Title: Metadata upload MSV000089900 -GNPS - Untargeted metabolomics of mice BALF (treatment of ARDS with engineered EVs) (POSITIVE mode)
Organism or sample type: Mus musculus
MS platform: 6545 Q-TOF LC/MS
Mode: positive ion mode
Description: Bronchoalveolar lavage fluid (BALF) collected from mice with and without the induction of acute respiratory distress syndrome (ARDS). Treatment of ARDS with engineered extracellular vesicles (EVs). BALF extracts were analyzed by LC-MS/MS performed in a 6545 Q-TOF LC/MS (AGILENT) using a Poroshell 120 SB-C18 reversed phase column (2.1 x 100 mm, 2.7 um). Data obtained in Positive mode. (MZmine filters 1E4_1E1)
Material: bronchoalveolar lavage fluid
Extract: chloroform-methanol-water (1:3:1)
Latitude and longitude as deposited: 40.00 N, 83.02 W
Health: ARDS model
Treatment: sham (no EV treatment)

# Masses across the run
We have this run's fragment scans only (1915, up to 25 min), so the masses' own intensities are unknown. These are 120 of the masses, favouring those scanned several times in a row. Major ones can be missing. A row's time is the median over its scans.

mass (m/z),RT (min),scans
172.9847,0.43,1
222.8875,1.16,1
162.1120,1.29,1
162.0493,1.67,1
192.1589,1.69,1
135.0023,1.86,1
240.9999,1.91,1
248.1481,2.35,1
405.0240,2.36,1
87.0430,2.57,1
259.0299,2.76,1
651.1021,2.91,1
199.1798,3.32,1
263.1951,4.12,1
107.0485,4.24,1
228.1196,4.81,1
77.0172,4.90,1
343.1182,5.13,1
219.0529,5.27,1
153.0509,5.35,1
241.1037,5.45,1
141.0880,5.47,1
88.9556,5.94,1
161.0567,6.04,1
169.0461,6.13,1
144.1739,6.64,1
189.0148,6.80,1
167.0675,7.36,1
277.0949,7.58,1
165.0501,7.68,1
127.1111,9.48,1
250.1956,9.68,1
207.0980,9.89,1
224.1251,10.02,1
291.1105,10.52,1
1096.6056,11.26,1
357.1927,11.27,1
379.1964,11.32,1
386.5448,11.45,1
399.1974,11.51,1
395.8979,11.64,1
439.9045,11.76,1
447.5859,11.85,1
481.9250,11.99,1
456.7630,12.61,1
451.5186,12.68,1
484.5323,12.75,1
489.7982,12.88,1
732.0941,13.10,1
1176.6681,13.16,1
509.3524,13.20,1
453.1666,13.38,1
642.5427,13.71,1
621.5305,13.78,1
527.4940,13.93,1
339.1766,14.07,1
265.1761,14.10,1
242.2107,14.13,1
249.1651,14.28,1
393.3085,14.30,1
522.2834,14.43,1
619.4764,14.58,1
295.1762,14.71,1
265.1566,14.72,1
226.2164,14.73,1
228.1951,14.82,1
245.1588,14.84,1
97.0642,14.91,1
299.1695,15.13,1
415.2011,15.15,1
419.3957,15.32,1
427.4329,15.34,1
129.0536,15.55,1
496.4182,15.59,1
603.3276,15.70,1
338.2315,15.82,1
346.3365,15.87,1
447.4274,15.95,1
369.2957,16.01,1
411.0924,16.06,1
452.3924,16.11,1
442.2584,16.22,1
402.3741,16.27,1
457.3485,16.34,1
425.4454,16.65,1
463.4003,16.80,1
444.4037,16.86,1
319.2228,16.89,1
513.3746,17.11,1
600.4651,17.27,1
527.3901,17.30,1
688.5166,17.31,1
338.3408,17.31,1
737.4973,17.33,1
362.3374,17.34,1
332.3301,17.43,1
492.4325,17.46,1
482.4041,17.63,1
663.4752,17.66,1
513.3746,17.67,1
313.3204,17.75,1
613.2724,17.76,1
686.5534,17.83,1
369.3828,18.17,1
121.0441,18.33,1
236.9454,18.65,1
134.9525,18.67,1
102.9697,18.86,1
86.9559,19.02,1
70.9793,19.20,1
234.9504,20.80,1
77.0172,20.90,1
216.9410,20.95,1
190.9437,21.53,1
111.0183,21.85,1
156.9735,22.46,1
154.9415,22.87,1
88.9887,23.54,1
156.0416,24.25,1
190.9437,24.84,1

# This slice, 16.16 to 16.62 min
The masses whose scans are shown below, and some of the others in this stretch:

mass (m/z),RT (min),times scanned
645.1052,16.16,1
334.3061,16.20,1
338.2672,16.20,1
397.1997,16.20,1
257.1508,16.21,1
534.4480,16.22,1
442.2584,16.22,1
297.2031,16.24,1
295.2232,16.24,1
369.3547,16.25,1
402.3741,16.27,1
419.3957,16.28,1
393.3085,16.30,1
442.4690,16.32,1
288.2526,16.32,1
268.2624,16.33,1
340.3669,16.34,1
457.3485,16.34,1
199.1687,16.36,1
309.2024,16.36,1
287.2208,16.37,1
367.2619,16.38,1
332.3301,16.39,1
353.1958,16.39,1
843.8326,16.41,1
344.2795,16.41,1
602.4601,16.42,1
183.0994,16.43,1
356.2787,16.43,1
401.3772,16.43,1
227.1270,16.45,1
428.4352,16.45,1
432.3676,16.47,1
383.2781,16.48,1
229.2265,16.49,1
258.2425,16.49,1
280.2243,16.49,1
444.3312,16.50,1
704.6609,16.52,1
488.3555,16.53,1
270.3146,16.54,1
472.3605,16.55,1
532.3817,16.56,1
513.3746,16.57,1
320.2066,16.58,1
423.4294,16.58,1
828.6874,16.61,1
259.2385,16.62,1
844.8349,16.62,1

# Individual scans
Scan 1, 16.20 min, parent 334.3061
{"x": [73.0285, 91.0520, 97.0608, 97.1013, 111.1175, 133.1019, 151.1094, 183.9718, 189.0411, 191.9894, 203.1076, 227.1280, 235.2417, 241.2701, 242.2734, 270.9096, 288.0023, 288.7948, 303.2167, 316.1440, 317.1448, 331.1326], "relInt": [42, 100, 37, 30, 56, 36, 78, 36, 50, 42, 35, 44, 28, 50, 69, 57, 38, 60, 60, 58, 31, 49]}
No confident formula. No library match.

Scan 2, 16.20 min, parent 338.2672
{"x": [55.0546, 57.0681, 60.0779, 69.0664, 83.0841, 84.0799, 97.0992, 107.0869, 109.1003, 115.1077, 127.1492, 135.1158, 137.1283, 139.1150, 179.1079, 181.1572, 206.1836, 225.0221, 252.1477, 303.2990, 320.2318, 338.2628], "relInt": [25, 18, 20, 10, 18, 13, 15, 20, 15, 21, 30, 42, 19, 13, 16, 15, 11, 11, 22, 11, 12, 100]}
No confident formula. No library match.

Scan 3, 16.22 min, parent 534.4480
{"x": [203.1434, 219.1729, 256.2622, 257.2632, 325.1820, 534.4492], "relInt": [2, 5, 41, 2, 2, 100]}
Ion formula probably C33H60NO4+. A better scan would help confirm this. Confidence 0.79.
Assigned peaks:
- 219.1729: C15H23O+
- 256.2622: C16H34NO+
- 534.4492: precursor

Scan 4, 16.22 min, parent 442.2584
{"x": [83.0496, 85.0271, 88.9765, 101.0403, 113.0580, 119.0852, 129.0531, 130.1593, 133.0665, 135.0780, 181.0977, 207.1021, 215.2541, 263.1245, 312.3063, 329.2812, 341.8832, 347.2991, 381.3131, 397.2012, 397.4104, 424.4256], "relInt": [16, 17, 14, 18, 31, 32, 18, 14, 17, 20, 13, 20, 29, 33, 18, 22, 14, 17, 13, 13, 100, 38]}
Mass differences fit C2H7N to 397.2012. No confident formula. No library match.

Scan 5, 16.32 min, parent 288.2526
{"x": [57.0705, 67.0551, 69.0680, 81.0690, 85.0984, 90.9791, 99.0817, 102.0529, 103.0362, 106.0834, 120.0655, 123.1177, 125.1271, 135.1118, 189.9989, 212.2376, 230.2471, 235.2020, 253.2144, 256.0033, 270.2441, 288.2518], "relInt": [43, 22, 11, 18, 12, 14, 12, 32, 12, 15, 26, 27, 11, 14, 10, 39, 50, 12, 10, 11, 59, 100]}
Ion formula C16H34NO3+; adduct and structure open.

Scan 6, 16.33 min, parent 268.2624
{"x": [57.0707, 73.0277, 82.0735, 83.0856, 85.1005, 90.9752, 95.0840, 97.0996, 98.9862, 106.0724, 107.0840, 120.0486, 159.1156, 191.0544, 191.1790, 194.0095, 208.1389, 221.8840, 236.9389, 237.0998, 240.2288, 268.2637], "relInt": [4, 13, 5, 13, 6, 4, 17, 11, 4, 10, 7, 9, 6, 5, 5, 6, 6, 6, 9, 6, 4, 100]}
Ion formula probably C17H34NO+.

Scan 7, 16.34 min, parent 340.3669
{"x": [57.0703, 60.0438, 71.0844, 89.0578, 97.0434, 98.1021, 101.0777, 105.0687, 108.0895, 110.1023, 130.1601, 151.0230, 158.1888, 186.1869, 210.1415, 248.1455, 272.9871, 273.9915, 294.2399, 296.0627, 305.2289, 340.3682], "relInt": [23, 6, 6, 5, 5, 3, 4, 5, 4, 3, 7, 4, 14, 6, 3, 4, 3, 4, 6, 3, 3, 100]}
Ion formula probably C21H46N3+.

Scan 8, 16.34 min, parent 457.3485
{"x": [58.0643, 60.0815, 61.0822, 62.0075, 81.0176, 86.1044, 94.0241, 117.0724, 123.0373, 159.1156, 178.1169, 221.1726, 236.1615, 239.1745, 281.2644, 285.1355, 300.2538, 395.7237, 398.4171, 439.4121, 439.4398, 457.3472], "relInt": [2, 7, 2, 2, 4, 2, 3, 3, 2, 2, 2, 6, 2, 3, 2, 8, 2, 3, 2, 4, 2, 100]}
Ion formula probably C24H50NaO6+. This ion alone may not settle the call.

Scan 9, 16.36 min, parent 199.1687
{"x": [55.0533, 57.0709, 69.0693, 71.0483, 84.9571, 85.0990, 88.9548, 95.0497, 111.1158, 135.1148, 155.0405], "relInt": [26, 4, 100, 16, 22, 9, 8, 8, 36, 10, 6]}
Ion formula C12H23O2+; adduct and structure open. Confidence 1.00.
Assigned peaks:
- 55.0533: C4H7+
- 69.0693: C5H9+
- 71.0483: C4H7O+
- 95.0497: C6H7O+
- 111.1158: C8H15+ (loss of C4H8O2)
Possible structures (probability):
- CC(C)C(=O)OCC(C)(C)C(O)C(C)C as [M+H-H2O]+ (0.16)
- (1-hydroxy-2,2,4-trimethylpentan-3-yl) 2-methylpropanoate, CC(C)C(=O)OC(C(C)C)C(C)(C)CO as [M+H-H2O]+ (0.07)
- [(Z)-oct-5-enyl] 2-methylpropanoate, CCC=CCCCCOC(=O)C(C)C as [M+H]+ (0.04)
- none of these (0.73)

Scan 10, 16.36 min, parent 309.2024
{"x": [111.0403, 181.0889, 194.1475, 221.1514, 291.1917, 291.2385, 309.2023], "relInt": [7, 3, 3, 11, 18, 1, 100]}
[M+Na]+ of C16H30O4; best candidate, uncertain: 2,2,4-Trimethyl-1,3-pentadienol diisobutyrate, CC(C)C(=O)OCC(C)(C)C(OC(=O)C(C)C)C(C)C. Confidence 0.53.
Assigned peaks:
- 111.0403: C4H8NaO2+
- 291.1917: C16H28NaO3+ (loss of H2O)
- 309.2023: precursor
Possible structures for C16H30O4 [M+Na]+ (probability):
- 2,2,4-Trimethyl-1,3-pentadienol diisobutyrate, CC(C)C(=O)OCC(C)(C)C(OC(=O)C(C)C)C(C)C (0.53)
- none of these (0.47)

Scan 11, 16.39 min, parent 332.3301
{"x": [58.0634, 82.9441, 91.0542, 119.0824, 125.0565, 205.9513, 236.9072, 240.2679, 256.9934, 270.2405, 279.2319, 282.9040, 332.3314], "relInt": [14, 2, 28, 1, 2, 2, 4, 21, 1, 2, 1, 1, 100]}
[M]+ of C23H42N; a weak lead is Benzyl-dimethyl-tetradecylammonium, CCCCCCCCCCCCCC[N+](C)(C)Cc1ccccc1 or something close to it. Confidence 0.54. Likely class: Benzene and substituted derivatives. A better scan would help confirm this.
Assigned peaks:
- 91.0542: C7H7+
- 240.2679: C16H34N+ (loss of C7H8)
- 332.3314: precursor

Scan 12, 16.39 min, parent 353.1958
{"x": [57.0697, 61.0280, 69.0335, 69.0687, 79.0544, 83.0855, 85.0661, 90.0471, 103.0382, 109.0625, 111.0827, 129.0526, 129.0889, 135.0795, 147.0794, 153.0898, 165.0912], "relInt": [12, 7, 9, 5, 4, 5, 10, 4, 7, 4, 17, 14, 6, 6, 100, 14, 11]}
C19H29O6+; most likely C19H28O6 as [M+H]+. No structure assigned. Confidence 0.86.
Assigned peaks:
- 57.0697: C4H9+
- 61.0280: C2H5O2+
- 69.0335: C4H5O+
- 69.0687: C5H9+
- 79.0544: C6H7+
- 83.0855: C6H11+
- 103.0382: C4H7O3+
- 135.0795: C9H11O+
- 147.0794: C10H11O+
- 153.0898: C9H13O2+
- 165.0912: C10H13O2+

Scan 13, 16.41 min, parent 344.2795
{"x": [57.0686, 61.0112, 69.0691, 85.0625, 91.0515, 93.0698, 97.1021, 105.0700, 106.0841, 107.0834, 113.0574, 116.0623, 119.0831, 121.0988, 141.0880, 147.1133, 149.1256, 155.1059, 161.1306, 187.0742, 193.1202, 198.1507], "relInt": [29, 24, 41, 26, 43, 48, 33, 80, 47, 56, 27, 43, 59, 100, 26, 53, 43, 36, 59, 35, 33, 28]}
Ion formula probably C19H38NO4+. Much of the strong signal is not assigned to this ion.

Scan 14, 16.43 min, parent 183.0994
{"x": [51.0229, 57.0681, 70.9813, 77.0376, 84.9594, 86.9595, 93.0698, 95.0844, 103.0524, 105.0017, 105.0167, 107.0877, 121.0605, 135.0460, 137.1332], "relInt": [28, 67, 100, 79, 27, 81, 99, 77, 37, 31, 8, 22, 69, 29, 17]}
No confident formula. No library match.

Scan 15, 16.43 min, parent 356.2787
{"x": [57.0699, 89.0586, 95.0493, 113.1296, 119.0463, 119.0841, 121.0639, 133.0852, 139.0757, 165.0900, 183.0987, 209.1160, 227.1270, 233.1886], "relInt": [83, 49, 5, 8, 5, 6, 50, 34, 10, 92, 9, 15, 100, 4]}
Ion formula C20H38NO4+; adduct and structure open. Confidence 1.00.
Assigned peaks:
- 57.0699: C4H9+
- 95.0493: C6H7O+
- 119.0841: C9H11+
- 121.0639: C8H9O+
- 139.0757: C8H11O2+
- 165.0900: C10H13O2+
- 227.1270: C12H19O4+

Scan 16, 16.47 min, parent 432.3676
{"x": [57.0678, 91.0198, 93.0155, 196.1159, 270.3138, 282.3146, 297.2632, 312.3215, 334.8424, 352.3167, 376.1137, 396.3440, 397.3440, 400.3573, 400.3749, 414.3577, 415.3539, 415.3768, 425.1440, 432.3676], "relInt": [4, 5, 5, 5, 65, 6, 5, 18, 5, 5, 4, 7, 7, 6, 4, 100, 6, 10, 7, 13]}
Ion formula C24H50NO5+; adduct and structure open. Confidence 0.98.
Assigned peaks:
- 270.3138: C18H40N+
- 282.3146: C19H40N+
- 396.3440: C24H46NO3+ (loss of 2 H2O)
- 414.3577: C24H48NO4+ (loss of H2O)
- 432.3676: precursor

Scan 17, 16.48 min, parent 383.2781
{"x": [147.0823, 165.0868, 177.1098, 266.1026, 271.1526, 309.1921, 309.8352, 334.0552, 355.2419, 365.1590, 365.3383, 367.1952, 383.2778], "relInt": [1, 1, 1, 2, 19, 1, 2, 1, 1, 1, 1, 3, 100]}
Ion formula probably C22H39O5+. Confidence 0.79.
Assigned peaks:
- 271.1526: C14H23O5+
- 383.2778: precursor

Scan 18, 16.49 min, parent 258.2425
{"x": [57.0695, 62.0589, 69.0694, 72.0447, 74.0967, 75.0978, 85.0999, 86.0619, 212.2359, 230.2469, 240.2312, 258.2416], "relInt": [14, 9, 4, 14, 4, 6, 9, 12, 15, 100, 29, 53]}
C15H32NO2+; most likely C15H31NO2 as [M+H]+. No structure assigned. Confidence 0.92. Likely class: Carboxylic acids and derivatives.
Assigned peaks:
- 57.0695: C4H9+
- 62.0589: C2H8NO+
- 69.0694: C5H9+
- 72.0447: C3H6NO+
- 74.0967: C4H12N+
- 85.0999: C6H13+
- 212.2359: C14H30N+ (loss of CH2O2)
- 230.2469: C14H32NO+ (loss of CO)
- 240.2312: C15H30NO+ (loss of H2O)
- 258.2416: precursor
Possible structures for C15H31NO2 [M+H]+ (probability):
- CCCCCCCCCCCCN(C=O)CCO (in silico) (0.20)
- none of these (0.80)

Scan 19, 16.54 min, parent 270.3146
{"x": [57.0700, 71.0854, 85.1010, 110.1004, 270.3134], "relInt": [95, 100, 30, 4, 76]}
Ion formula C18H40N+; adduct and structure open. Confidence 1.00. Likely class: Organonitrogen compounds.
Assigned peaks:
- 57.0700: C4H9+
- 71.0854: C5H11+
- 85.1010: C6H13+
- 270.3134: precursor

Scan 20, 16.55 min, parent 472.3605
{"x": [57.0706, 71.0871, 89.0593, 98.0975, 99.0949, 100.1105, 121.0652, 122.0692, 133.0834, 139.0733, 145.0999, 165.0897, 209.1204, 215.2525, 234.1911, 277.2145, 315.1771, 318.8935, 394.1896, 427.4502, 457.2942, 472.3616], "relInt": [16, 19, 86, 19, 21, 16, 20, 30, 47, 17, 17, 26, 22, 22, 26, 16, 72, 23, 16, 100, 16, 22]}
No confident formula. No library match.

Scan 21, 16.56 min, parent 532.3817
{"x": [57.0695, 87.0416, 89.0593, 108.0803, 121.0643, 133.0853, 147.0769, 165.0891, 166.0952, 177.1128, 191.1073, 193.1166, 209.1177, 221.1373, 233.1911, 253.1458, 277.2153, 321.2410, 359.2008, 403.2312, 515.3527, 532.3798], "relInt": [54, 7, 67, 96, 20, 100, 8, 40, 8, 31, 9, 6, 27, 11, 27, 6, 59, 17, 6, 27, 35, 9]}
Ion formula C28H54NO8+; adduct and structure open. Confidence 1.00.
Assigned peaks:
- 57.0695: C4H9+
- 121.0643: C8H9O+
- 277.2153: C18H29O2+
- 403.2312: C20H35O8+
- 532.3798: precursor

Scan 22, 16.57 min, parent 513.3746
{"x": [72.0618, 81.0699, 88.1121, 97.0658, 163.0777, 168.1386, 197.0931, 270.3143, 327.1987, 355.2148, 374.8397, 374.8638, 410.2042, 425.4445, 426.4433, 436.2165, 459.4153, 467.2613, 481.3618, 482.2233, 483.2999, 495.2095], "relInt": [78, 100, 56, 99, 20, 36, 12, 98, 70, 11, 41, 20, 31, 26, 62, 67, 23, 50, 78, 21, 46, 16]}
No confident formula. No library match.

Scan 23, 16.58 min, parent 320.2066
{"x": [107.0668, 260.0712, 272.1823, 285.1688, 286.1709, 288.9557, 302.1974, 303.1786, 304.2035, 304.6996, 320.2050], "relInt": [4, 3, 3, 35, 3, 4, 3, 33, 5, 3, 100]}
Mass differences fit NH3 to 303.1786, H2O + NH3 to 285.1688. Tentative formulas, best first: C15H30NO6+ 0.72. Assuming C15H30NO6+: peaks explained: 303.1786 C15H27O6+, 285.1688 C15H25O5+. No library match.

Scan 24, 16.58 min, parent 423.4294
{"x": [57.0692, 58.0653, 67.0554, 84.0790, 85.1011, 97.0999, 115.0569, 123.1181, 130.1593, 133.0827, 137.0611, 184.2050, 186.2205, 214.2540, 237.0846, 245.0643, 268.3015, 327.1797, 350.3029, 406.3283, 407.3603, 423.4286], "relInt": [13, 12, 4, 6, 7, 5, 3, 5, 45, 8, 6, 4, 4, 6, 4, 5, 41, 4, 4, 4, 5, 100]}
Ion formula probably C27H55N2O+. Confidence 0.57.
Assigned peaks:
- 57.0692: C4H9+
- 58.0653: C3H8N+
- 85.1011: C6H13+
- 97.0999: C7H13+
- 130.1593: C8H20N+
- 184.2050: C12H26N+
- 186.2205: C12H28N+
- 423.4286: precursor
Possible structures for C27H54N2O [M+H]+ (probability):
- N-(2,2,6,6-tetramethylpiperidin-4-yl)octadecanamide, CCCCCCCCCCCCCCCCCC(=O)NC1CC(C)(C)NC(C)(C)C1 (0.38)
- none of these (0.62)

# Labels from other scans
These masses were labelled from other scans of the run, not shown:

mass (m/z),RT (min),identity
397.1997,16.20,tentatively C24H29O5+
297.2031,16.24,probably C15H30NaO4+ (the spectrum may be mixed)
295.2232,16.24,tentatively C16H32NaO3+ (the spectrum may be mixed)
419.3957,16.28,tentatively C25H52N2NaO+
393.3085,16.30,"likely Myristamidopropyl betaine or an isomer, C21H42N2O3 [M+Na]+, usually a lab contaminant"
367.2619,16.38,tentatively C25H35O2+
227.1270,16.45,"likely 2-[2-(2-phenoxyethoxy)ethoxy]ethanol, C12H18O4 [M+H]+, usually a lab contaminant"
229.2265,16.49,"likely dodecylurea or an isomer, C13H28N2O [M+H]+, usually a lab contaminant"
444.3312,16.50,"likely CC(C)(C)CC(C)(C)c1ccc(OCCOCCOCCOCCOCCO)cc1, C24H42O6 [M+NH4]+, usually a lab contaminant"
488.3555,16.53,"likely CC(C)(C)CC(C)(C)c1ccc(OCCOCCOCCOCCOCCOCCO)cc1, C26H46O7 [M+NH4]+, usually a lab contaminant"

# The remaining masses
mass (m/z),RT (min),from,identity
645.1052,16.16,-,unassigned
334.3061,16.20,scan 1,unassigned
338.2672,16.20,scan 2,unassigned
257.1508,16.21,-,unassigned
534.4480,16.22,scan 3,tentatively C33H60NO4+
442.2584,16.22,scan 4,unassigned
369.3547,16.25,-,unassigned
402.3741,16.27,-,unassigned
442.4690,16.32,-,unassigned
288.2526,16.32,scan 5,probably C16H34NO3+
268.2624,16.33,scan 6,tentatively C17H34NO+
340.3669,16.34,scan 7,tentatively C21H46N3+
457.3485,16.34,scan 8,tentatively C24H50NaO6+
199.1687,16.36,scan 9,C12H23O2+
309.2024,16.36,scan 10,"tentatively 2,2,4-Trimethyl-1,3-pentadienol diisobutyrate, C16H30O4 [M+Na]+, usually a lab contaminant"
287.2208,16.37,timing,"probably [M+H]+ of the molecule that gives 309.2024 (C16H30O4), usually a lab contaminant"
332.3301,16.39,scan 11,"tentatively Benzyl-dimethyl-tetradecylammonium or an isomer, C23H42N [M]+, usually a lab contaminant"
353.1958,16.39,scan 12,probably C19H28O6 [M+H]+
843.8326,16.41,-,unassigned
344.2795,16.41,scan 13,tentatively C19H38NO4+ (the spectrum may be mixed)
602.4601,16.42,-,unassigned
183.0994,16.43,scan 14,unassigned
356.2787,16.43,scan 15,C20H38NO4+
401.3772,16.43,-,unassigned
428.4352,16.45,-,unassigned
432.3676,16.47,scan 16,C24H50NO5+
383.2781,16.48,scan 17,tentatively C22H39O5+
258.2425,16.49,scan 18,probably C15H31NO2 [M+H]+
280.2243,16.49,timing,probably [M+Na]+ of the molecule that gives 258.2425 (C15H31NO2)
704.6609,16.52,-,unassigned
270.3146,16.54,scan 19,C18H40N+
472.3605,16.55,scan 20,unassigned
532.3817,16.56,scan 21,C28H54NO8+
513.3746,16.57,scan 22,unassigned
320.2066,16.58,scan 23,unassigned
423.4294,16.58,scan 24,tentatively C27H55N2O+
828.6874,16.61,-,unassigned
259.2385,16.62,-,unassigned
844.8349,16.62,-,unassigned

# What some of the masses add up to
- At 16.36 min, 2 masses probably come from one molecule, tentatively 2,2,4-Trimethyl-1,3-pentadienol diisobutyrate (C16H30O4), usually a lab contaminant: 309.2024 [M+Na]+ and 287.2208 [M+H]+.
- At 16.49 min, 2 masses probably come from one molecule, C15H31NO2: 258.2425 [M+H]+ and 280.2243 [M+Na]+.